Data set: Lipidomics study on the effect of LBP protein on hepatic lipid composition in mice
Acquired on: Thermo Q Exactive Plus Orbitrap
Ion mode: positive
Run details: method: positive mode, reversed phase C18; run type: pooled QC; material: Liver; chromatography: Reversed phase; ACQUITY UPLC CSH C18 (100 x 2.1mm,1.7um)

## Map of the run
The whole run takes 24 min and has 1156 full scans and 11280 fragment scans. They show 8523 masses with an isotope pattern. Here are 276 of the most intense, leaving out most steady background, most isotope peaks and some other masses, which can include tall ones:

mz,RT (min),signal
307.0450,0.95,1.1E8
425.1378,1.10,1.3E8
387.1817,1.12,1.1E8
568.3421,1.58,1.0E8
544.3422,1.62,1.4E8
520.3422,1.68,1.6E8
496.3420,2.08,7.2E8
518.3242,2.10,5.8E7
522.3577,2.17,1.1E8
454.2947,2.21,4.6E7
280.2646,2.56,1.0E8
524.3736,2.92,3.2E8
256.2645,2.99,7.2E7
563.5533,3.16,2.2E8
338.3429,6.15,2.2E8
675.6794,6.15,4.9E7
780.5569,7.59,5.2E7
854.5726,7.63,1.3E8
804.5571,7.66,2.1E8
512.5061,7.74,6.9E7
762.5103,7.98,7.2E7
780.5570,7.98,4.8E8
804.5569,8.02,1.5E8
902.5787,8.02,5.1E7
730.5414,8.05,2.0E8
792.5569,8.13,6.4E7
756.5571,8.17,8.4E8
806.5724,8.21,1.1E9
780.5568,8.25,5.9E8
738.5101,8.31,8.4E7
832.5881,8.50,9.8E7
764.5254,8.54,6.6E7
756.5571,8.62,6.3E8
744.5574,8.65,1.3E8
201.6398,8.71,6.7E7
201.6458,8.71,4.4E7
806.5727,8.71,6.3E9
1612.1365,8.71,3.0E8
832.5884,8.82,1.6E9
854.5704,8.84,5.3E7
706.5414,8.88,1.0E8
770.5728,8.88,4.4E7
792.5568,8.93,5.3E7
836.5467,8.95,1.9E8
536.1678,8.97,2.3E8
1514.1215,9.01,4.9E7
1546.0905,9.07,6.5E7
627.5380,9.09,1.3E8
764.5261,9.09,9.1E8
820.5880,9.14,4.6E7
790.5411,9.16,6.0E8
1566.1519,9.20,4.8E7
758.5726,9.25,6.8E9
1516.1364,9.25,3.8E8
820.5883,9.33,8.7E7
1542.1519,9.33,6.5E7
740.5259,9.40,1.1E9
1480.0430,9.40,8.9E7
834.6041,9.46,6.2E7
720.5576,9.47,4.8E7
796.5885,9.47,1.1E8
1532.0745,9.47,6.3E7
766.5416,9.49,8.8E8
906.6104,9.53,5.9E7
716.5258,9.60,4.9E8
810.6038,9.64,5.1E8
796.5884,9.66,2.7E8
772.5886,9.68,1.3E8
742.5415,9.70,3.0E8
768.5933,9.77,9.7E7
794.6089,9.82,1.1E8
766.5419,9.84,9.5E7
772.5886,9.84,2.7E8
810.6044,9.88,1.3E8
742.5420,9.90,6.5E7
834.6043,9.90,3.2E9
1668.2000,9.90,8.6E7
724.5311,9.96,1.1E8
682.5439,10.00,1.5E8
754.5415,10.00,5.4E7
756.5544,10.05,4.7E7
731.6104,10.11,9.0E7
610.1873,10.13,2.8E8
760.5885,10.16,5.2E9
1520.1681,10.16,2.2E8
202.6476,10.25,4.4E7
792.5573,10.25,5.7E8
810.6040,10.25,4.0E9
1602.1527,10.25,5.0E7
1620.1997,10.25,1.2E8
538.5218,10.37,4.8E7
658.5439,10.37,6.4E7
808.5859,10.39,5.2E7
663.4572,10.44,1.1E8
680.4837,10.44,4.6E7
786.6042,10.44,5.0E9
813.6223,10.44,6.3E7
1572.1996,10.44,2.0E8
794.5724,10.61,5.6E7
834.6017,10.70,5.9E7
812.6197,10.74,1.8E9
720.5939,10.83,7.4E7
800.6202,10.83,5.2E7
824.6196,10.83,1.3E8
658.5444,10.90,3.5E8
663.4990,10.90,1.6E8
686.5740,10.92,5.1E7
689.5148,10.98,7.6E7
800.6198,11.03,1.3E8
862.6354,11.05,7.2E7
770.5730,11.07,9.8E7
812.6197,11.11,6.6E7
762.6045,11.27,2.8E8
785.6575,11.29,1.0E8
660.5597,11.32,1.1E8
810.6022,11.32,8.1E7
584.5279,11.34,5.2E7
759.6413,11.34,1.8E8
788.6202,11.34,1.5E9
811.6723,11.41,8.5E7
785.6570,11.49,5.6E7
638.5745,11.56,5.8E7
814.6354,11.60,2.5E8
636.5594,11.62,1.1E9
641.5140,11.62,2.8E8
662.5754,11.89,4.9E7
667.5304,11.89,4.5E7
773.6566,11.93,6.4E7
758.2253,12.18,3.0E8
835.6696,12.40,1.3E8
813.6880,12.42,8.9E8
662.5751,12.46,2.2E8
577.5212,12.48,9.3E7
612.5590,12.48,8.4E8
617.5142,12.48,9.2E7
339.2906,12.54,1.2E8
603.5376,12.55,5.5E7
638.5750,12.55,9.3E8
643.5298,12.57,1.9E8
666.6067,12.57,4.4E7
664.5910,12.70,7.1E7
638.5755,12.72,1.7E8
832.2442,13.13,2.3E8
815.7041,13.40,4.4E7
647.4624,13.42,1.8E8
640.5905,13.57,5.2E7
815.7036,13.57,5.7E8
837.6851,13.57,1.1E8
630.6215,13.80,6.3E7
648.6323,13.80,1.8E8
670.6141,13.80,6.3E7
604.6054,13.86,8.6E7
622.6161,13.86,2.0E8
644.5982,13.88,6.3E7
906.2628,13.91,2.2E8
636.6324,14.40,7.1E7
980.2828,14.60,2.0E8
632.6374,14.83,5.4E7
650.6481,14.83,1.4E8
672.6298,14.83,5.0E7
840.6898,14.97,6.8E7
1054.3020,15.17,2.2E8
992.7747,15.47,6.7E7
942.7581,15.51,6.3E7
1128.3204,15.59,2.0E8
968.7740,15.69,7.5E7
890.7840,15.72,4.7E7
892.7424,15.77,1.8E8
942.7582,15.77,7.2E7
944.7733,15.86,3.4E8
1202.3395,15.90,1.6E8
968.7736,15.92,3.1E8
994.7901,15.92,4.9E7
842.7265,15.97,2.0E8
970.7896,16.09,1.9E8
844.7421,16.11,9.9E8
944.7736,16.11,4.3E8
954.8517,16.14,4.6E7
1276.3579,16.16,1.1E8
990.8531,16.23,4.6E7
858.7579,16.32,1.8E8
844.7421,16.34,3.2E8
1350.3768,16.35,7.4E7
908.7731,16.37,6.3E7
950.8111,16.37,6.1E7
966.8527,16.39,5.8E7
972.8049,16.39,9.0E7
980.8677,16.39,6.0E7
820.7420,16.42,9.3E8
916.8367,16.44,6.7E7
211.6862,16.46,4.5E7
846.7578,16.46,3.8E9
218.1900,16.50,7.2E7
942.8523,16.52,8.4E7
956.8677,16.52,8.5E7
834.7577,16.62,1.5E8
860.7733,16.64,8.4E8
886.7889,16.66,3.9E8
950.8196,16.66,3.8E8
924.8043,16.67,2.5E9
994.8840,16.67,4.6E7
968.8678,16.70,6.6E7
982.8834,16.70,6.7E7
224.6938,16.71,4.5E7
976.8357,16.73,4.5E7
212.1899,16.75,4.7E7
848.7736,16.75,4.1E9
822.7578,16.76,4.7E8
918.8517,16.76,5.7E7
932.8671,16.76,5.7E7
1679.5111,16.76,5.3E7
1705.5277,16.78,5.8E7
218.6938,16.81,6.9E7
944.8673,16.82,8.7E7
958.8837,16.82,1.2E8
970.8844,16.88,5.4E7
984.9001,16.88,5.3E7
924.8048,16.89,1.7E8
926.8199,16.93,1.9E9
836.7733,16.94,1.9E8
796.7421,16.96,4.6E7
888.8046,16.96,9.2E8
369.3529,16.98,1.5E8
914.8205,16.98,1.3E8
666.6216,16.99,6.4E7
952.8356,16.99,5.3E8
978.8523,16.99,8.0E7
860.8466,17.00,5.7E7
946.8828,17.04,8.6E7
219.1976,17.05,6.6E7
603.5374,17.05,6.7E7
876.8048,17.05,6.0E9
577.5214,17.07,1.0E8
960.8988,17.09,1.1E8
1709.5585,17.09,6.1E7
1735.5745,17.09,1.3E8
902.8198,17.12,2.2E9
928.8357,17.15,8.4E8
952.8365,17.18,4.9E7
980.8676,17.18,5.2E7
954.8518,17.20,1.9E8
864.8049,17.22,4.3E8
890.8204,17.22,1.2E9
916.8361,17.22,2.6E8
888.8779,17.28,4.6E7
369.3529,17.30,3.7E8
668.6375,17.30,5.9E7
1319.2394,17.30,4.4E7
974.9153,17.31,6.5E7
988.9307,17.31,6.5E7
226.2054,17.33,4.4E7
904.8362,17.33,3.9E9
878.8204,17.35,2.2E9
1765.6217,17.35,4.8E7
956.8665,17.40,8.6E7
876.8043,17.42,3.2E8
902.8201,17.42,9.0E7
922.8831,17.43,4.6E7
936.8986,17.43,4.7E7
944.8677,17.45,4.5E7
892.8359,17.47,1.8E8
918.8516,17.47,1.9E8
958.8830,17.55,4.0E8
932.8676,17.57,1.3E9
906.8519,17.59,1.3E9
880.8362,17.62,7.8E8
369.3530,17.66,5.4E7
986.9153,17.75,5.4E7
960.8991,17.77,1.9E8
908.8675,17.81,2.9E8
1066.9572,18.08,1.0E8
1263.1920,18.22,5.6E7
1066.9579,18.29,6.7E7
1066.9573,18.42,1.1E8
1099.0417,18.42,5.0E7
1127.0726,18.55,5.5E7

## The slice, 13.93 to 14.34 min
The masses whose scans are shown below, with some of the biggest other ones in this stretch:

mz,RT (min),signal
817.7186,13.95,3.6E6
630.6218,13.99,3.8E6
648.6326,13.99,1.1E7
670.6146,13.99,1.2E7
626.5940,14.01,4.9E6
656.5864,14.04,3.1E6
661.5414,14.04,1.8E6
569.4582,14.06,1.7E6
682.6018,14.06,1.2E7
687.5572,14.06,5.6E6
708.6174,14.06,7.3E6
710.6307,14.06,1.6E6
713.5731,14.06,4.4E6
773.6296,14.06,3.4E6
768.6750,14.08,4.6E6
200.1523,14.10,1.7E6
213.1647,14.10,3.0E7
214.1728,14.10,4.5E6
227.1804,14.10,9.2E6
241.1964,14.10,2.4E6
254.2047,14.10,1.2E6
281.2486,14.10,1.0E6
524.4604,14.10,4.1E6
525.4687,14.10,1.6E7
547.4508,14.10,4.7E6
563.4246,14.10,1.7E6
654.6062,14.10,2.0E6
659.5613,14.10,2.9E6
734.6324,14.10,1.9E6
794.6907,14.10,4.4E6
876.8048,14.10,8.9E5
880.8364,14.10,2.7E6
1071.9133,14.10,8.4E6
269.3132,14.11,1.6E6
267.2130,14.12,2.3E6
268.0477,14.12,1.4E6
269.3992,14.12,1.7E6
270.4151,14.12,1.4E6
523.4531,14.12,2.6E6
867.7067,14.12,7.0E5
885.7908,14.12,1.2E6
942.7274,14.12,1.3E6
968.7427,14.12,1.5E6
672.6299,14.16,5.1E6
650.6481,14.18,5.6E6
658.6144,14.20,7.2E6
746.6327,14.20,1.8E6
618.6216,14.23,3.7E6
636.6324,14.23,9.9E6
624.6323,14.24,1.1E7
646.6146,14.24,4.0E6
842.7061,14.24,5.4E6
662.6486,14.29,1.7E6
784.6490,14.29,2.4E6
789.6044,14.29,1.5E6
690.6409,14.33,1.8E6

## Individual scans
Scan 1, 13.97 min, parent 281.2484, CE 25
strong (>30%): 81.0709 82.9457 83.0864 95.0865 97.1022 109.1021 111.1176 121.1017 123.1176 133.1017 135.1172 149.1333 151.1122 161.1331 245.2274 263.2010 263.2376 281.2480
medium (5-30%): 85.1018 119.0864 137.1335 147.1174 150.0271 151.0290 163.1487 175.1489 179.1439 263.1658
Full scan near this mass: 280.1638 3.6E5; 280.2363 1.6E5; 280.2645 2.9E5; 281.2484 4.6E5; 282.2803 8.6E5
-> The ion is C18H33O2+. Estimated probability 1.00.
Peak assignments:
  m/z 81.0709 C6H9+
  m/z 83.0864 C6H11+
  m/z 85.1018 C6H13+
  m/z 95.0865 C7H11+
  m/z 97.1022 C7H13+
  m/z 109.1021 C8H13+
  m/z 111.1176 C8H15+
  m/z 119.0864 C9H11+
  m/z 123.1176 C9H15+
  m/z 133.1017 C10H13+
  m/z 135.1172 C10H15+
  m/z 137.1335 C10H17+
  m/z 147.1174 C11H15+
  m/z 149.1333 C11H17+
  m/z 151.1122 C10H15O+
  m/z 163.1487 C12H19+
  m/z 179.1439 C12H19O+
  m/z 245.2274 C18H29+
  m/z 281.2480 C18H33O2+ precursor

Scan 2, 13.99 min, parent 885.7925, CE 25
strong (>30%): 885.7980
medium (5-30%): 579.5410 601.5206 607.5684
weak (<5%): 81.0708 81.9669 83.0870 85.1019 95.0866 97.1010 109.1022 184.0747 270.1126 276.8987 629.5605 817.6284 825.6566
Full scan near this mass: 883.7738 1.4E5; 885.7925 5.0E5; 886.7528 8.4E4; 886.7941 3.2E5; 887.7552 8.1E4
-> Best ion formula, uncertain: C55H106NaO6+.
Peak assignments:
  m/z 81.0708 C6H9+
  m/z 83.0870 C6H11+
  m/z 85.1019 C6H13+
  m/z 95.0866 C7H11+
  m/z 109.1022 C8H13+
  m/z 579.5410 C37H71O4+
  m/z 601.5206 C37H70NaO4+
  m/z 607.5684 C37H76NaO4+
  m/z 885.7980 C55H106NaO6+ precursor

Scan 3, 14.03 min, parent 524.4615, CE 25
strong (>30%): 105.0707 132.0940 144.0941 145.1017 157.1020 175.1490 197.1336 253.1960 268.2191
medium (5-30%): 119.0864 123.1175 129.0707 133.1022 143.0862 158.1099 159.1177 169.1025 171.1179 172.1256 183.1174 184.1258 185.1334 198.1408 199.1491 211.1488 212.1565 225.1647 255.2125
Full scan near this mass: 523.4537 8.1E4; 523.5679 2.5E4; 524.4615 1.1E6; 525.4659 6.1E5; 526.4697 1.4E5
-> Low-mass fragments fit 171.1179 C13H15+, 169.1025 C13H13+, 159.1177 C12H15+, 157.1020 C12H13+, 145.1017 C11H13+, 143.0862 C11H11+, 133.1022 C10H13+, 129.0707 C10H9+, 123.1175 C9H15+, 119.0864 C9H11+, 105.0707 C8H9+.

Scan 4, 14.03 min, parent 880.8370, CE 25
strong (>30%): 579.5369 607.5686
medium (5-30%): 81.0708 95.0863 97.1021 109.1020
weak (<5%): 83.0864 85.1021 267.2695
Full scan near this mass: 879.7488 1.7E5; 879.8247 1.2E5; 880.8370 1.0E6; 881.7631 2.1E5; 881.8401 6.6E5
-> triacylglycerol; TG 52:0; C55H106O6; [M+NH4]+.
Peak assignments:
  m/z 81.0708 C6H9+
  m/z 83.0864 C6H11+
  m/z 85.1021 C6H13+
  m/z 95.0863 C7H11+
  m/z 97.1021 C7H13+
  m/z 109.1020 C8H13+
  m/z 267.2695 C18H35O+
  m/z 607.5686 C39H75O4+

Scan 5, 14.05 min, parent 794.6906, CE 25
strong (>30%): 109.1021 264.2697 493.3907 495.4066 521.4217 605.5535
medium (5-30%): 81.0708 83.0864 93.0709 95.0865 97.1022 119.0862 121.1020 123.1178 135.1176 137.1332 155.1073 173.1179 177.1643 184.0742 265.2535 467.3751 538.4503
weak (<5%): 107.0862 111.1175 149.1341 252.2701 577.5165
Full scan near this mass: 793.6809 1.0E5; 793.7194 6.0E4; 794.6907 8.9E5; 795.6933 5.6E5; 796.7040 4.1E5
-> The ion is C48H92NO7+. Estimated probability 0.95.
Peak assignments:
  m/z 81.0708 C6H9+
  m/z 83.0864 C6H11+
  m/z 93.0709 C7H9+
  m/z 95.0865 C7H11+
  m/z 97.1022 C7H13+
  m/z 107.0862 C8H11+
  m/z 109.1021 C8H13+
  m/z 111.1175 C8H15+
  m/z 119.0862 C9H11+
  m/z 123.1178 C9H15+
  m/z 135.1176 C10H15+
  m/z 137.1332 C10H17+
  m/z 149.1341 C11H17+
  m/z 155.1073 C9H15O2+
  m/z 173.1179 C9H17O3+
  m/z 177.1643 C13H21+
  m/z 252.2701 C17H34N+
  m/z 264.2697 C18H34N+
  m/z 467.3751 C28H51O5+
  m/z 495.4066 C30H55O5+
  m/z 538.4503 C32H60NO5+
  m/z 605.5535 C39H73O4+

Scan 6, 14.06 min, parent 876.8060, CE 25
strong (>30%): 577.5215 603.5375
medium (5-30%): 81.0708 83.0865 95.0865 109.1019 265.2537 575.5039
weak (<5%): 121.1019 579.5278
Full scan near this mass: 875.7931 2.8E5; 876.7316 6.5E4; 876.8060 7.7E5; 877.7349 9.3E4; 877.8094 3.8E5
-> triacylglycerol; TG 52:2; C55H102O6; [M+NH4]+. Sum composition; the individual chains are not resolved.
Peak assignments:
  m/z 81.0708 C6H9+
  m/z 83.0865 C6H11+
  m/z 95.0865 C7H11+
  m/z 109.1019 C8H13+
  m/z 265.2537 C18H33O+
  m/z 577.5215 C37H69O4+
  m/z 603.5375 C39H71O4+

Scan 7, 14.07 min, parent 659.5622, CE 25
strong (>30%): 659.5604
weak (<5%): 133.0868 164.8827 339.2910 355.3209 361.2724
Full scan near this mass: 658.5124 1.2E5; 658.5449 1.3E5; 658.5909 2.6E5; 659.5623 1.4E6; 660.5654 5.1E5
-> The ion is C40H76NaO5+. This ion alone may not settle the call.

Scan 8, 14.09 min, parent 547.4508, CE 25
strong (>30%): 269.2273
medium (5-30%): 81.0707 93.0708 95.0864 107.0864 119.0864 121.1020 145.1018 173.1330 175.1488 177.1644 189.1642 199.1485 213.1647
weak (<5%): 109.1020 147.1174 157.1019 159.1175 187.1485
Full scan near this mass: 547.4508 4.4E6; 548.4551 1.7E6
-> Level 2: VAE 16:0 | C36H60O2 | [M+Na]+ | CCCCCCCCCCCCCCCC(=O)OCC=C(C)C=CC=C(C)C=CC1=C(C)CCCC1(C)C Branching and double-bond position are not determined by this spectrum.
Peak assignments:
  m/z 81.0707 C6H9+
  m/z 93.0708 C7H9+
  m/z 95.0864 C7H11+
  m/z 107.0864 C8H11+
  m/z 109.1020 C8H13+
  m/z 119.0864 C9H11+
  m/z 145.1018 C11H13+
  m/z 147.1174 C11H15+
  m/z 157.1019 C12H13+
  m/z 159.1175 C12H15+
  m/z 173.1330 C13H17+
  m/z 175.1488 C13H19+
  m/z 177.1644 C13H21+

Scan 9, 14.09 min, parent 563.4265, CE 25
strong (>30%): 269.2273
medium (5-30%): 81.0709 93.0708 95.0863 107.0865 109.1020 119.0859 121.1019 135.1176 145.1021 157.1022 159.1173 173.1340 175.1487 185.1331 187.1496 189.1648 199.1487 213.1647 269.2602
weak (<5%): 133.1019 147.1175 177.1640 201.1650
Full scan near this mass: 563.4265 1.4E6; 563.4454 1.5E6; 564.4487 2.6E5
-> Appears at about the same time as scan 8, and together they fit one molecule, C36H60O2, as [M+Na]+ there and [M+K]+ here. Without that clue: Low-mass fragments fit 173.1340 C13H17+, 157.1022 C12H13+, 145.1021 C11H13+, 135.1176 C10H15+, 119.0859 C9H11+, 109.1020 C8H13+, 107.0865 C8H11+, 95.0863 C7H11+, 93.0708 C7H9+, 81.0709 C6H9+. The spectrum may be mixed.

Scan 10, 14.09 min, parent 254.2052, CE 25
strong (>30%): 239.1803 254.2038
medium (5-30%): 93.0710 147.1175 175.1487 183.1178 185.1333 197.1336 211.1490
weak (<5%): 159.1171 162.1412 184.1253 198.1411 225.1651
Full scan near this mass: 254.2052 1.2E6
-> No confident match or formula.

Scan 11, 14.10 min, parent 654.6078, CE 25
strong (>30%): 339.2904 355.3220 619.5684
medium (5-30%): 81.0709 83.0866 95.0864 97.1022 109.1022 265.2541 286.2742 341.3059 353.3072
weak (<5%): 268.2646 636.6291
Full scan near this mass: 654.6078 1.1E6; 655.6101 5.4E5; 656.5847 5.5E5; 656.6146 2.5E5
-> Fragments are those of a diacylglycerol. Mass fits DG 18:1_19:0, C40H76O5, as [M+NH4]+. Chain lengths come from the fragments; sn-positions and double-bond positions are open.
Peak assignments:
  m/z 81.0709 C6H9+
  m/z 83.0866 C6H11+
  m/z 95.0864 C7H11+
  m/z 97.1022 C7H13+
  m/z 109.1022 C8H13+
  m/z 265.2541 C18H33O+
  m/z 268.2646 C17H34NO+
  m/z 353.3072 C22H41O3+

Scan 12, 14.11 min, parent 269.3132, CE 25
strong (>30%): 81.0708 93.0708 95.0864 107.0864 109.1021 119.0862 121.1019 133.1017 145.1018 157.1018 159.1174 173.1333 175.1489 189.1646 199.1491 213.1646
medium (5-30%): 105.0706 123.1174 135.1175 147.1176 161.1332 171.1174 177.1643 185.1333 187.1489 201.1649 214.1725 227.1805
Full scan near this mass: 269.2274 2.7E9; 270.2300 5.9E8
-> Unassigned. The spectrum may be mixed.

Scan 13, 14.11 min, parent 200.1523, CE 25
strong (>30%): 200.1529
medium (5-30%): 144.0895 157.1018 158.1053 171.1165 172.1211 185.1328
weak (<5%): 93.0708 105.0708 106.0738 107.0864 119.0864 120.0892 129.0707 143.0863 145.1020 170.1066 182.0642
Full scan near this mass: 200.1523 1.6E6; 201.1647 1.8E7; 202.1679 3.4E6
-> Precursor loses C2H4 to 172.1211, C3H6 to 158.1053, C4H8 to 144.0895.

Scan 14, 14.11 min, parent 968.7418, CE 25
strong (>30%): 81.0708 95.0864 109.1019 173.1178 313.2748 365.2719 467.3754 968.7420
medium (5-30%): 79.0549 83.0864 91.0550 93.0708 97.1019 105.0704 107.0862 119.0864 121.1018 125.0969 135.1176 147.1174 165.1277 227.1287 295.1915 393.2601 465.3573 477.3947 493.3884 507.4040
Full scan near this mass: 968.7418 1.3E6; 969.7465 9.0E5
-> Low-mass fragments fit 147.1174 C11H15+, 135.1176 C10H15+, 125.0969 C8H13O+, 119.0864 C9H11+, 109.1019 C8H13+, 107.0862 C8H11+, 105.0704 C8H9+, 97.1019 C7H13+, 95.0864 C7H11+, 93.0708 C7H9+, 91.0550 C7H7+, 83.0864 C6H11+, 81.0708 C6H9+, 79.0549 C6H7+.

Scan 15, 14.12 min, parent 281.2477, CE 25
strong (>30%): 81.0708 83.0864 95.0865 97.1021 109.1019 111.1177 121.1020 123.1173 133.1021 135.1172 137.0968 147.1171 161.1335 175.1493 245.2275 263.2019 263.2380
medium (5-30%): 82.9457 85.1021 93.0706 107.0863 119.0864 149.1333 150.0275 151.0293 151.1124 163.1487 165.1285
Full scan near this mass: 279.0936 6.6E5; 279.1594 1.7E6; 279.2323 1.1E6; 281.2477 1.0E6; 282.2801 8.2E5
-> The ion is C18H33O2+. Estimated probability 1.00.
Peak assignments:
  m/z 81.0708 C6H9+
  m/z 83.0864 C6H11+
  m/z 85.1021 C6H13+
  m/z 93.0706 C7H9+
  m/z 95.0865 C7H11+
  m/z 97.1021 C7H13+
  m/z 107.0863 C8H11+
  m/z 109.1019 C8H13+
  m/z 111.1177 C8H15+
  m/z 119.0864 C9H11+
  m/z 123.1173 C9H15+
  m/z 133.1021 C10H13+
  m/z 135.1172 C10H15+
  m/z 137.0968 C9H13O+
  m/z 147.1171 C11H15+
  m/z 149.1333 C11H17+
  m/z 151.1124 C10H15O+
  m/z 163.1487 C12H19+
  m/z 165.1285 C11H17O+
  m/z 245.2275 C18H29+
  m/z 263.2380 C18H31O+

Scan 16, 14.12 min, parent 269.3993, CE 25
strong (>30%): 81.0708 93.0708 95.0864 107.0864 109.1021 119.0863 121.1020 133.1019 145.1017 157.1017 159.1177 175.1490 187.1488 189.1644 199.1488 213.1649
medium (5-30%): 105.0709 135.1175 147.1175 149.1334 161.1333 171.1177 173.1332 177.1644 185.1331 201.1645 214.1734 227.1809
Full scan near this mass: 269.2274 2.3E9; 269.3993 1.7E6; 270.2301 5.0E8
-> No confident match or formula. The spectrum may be mixed.

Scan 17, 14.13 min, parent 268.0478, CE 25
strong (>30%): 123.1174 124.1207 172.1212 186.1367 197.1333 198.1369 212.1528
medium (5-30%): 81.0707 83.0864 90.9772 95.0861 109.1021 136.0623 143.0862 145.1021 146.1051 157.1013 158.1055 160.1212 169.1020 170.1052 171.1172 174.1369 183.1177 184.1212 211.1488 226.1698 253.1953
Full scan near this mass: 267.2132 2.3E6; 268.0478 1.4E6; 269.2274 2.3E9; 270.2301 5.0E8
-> Low-mass fragments fit 83.0864 C6H11+, 81.0707 C6H9+.

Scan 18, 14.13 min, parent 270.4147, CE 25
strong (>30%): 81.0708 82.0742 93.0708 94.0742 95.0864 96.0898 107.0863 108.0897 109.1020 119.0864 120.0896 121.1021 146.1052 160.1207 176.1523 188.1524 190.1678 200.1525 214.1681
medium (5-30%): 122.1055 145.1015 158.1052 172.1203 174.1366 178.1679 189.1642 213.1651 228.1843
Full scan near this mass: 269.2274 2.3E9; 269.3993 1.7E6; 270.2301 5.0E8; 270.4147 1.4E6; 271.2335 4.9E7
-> Not annotated. The spectrum may be mixed.

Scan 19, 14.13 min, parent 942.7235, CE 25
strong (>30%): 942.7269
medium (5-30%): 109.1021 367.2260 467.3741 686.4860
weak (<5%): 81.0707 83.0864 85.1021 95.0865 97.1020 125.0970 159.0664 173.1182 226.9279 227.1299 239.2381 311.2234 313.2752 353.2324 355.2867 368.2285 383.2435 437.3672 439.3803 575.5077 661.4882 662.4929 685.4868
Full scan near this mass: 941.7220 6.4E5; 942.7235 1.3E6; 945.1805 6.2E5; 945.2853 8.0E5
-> Low-mass fragments fit 125.0970 C8H13O+, 109.1021 C8H13+, 97.1020 C7H13+, 95.0865 C7H11+, 85.1021 C6H13+, 83.0864 C6H11+, 81.0707 C6H9+.

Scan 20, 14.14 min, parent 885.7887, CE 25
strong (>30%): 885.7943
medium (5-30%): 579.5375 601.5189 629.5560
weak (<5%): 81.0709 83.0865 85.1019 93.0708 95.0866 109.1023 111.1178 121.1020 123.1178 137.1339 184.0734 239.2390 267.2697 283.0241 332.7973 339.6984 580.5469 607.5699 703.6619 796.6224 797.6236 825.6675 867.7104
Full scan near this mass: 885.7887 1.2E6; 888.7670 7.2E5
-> Appears at about the same time as scan 4, and together they fit one molecule, C55H106O6, as [M+NH4]+ there and [M+Na]+ here. So this ion is probably C55H106NaO6+.

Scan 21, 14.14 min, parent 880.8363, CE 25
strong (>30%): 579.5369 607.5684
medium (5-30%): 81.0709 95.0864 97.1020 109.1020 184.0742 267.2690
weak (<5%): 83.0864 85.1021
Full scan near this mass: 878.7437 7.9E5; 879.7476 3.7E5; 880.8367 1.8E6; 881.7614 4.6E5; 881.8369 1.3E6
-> [M+NH4]+ of TG 52:0, C55H106O6 (rule-based lipid annotation).
Peak assignments:
  m/z 81.0709 C6H9+
  m/z 83.0864 C6H11+
  m/z 85.1021 C6H13+
  m/z 95.0864 C7H11+
  m/z 97.1020 C7H13+
  m/z 109.1020 C8H13+

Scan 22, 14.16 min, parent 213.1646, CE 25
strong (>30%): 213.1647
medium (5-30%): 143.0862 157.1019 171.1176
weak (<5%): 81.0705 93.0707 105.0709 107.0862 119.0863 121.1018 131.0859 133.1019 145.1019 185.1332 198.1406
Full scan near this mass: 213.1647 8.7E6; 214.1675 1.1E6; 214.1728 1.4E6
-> The ion is C16H21+. Estimated probability 1.00.
Peak assignments:
  m/z 81.0705 C6H9+
  m/z 93.0707 C7H9+
  m/z 105.0709 C8H9+
  m/z 107.0862 C8H11+
  m/z 119.0863 C9H11+
  m/z 131.0859 C10H11+
  m/z 133.1019 C10H13+
  m/z 143.0862 C11H11+
  m/z 145.1019 C11H13+
  m/z 157.1019 C12H13+
  m/z 171.1176 C13H15+
  m/z 185.1332 C14H17+
  m/z 213.1647 C16H21+ precursor

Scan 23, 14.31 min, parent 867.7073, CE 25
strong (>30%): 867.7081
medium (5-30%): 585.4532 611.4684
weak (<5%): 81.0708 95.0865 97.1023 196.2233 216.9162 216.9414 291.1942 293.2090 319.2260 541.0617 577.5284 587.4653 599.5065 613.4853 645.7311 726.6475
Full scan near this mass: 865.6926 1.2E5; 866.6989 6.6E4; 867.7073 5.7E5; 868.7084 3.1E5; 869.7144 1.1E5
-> Best ion formula, uncertain: C53H96NaO7+.
Peak assignments:
  m/z 81.0708 C6H9+
  m/z 95.0865 C7H11+
  m/z 97.1023 C7H13+
  m/z 319.2260 C18H32NaO3+
  m/z 585.4532 C35H62NaO5+
  m/z 611.4684 C37H64NaO5+
  m/z 645.7311 C46H93+
  m/z 867.7081 C53H96NaO7+ precursor

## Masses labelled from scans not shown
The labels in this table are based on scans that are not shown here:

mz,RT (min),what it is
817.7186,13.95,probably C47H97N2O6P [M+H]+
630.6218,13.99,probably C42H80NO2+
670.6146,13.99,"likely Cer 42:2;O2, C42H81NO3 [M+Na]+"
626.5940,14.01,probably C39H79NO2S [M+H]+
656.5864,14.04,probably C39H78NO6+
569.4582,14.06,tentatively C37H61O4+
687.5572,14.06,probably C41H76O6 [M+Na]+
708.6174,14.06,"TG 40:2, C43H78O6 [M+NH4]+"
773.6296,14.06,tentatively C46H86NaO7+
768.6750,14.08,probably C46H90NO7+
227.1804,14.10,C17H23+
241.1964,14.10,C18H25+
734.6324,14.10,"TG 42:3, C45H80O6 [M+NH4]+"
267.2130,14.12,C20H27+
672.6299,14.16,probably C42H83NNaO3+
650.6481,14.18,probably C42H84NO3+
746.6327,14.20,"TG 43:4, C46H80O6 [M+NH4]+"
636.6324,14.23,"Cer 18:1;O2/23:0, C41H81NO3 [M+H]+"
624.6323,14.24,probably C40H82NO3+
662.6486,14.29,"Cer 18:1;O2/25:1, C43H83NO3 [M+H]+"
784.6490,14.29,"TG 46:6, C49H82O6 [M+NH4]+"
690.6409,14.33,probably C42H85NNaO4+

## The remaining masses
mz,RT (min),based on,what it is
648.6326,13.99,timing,probably [M+H]+ of the molecule that gives 670.6146 (likely Cer 42:2;O2)
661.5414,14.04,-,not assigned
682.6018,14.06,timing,probably [M+NH4]+ of the molecule that gives 687.5572 (C41H76O6)
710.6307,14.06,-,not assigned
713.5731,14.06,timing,probably [M+Na]+ of the molecule that gives 708.6174 (TG 40:2)
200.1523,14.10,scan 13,not assigned
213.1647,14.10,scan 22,C16H21+
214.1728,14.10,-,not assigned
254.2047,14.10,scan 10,not assigned
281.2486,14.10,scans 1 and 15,C18H33O2+
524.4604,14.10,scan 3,not assigned
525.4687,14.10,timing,probably [M+H]+ of the molecule that gives 547.4508 (putatively VAE 16:0 or an isomer)
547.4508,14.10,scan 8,"putatively VAE 16:0 or an isomer, C36H60O2 [M+Na]+"
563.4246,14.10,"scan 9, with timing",probably [M+K]+ of the molecule that gives 547.4508 (putatively VAE 16:0 or an isomer)
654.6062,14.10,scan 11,"DG 18:1_19:0, C40H76O5 [M+NH4]+"
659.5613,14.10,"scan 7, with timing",probably [M+Na]+ of the molecule that gives 654.6062 (DG 18:1_19:0)
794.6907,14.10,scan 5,C48H92NO7+
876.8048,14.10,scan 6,"TG 52:2, C55H102O6 [M+NH4]+"
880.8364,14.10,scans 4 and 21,"TG 52:0, C55H106O6 [M+NH4]+"
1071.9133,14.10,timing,probably [2M+Na]+ of the molecule that gives 547.4508 (putatively VAE 16:0 or an isomer)
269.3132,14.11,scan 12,not assigned
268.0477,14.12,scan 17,not assigned
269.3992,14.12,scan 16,not assigned
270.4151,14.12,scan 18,not assigned
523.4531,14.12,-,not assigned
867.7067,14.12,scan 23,tentatively C53H96NaO7+
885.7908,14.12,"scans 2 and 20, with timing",probably [M+Na]+ of the molecule that gives 880.8364 (TG 52:0)
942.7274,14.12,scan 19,not assigned
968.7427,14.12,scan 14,not assigned
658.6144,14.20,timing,probably [M+Na]+ of the molecule that gives 636.6324 (Cer 18:1;O2/23:0)
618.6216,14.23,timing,probably [M+H-H2O]+ of the molecule that gives 636.6324 (Cer 18:1;O2/23:0)
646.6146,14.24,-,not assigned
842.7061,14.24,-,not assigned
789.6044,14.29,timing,probably [M+Na]+ of the molecule that gives 784.6490 (TG 46:6)

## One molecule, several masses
- At 13.99 min, 2 masses probably come from one molecule, likely Cer 42:2;O2 (C42H81NO3): 670.6146 [M+Na]+ and 648.6326 [M+H]+.
- At 14.06 min, 2 masses probably come from one molecule, TG 40:2 (C43H78O6): 708.6174 [M+NH4]+ and 713.5731 [M+Na]+.
- At 14.06 min, 2 masses probably come from one molecule, C41H76O6: 687.5572 [M+Na]+ and 682.6018 [M+NH4]+.
- At 14.10 min, 4 masses probably come from one molecule, putatively VAE 16:0 or an isomer (C36H60O2): 547.4508 [M+Na]+, 525.4687 [M+H]+, 563.4246 [M+K]+ and 1071.9133 [2M+Na]+.
- At 14.10 min, 2 masses probably come from one molecule, TG 52:0 (C55H106O6): 880.8364 [M+NH4]+ and 885.7908 [M+Na]+.
- At 14.10 min, 2 masses probably come from one molecule, DG 18:1_19:0 (C40H76O5): 654.6062 [M+NH4]+ and 659.5613 [M+Na]+.
- At 14.23 min, 3 masses probably come from one molecule, Cer 18:1;O2/23:0 (C41H81NO3): 636.6324 [M+H]+, 658.6144 [M+Na]+ and 618.6216 [M+H-H2O]+.
- At 14.29 min, 2 masses probably come from one molecule, TG 46:6 (C49H82O6): 784.6490 [M+NH4]+ and 789.6044 [M+Na]+.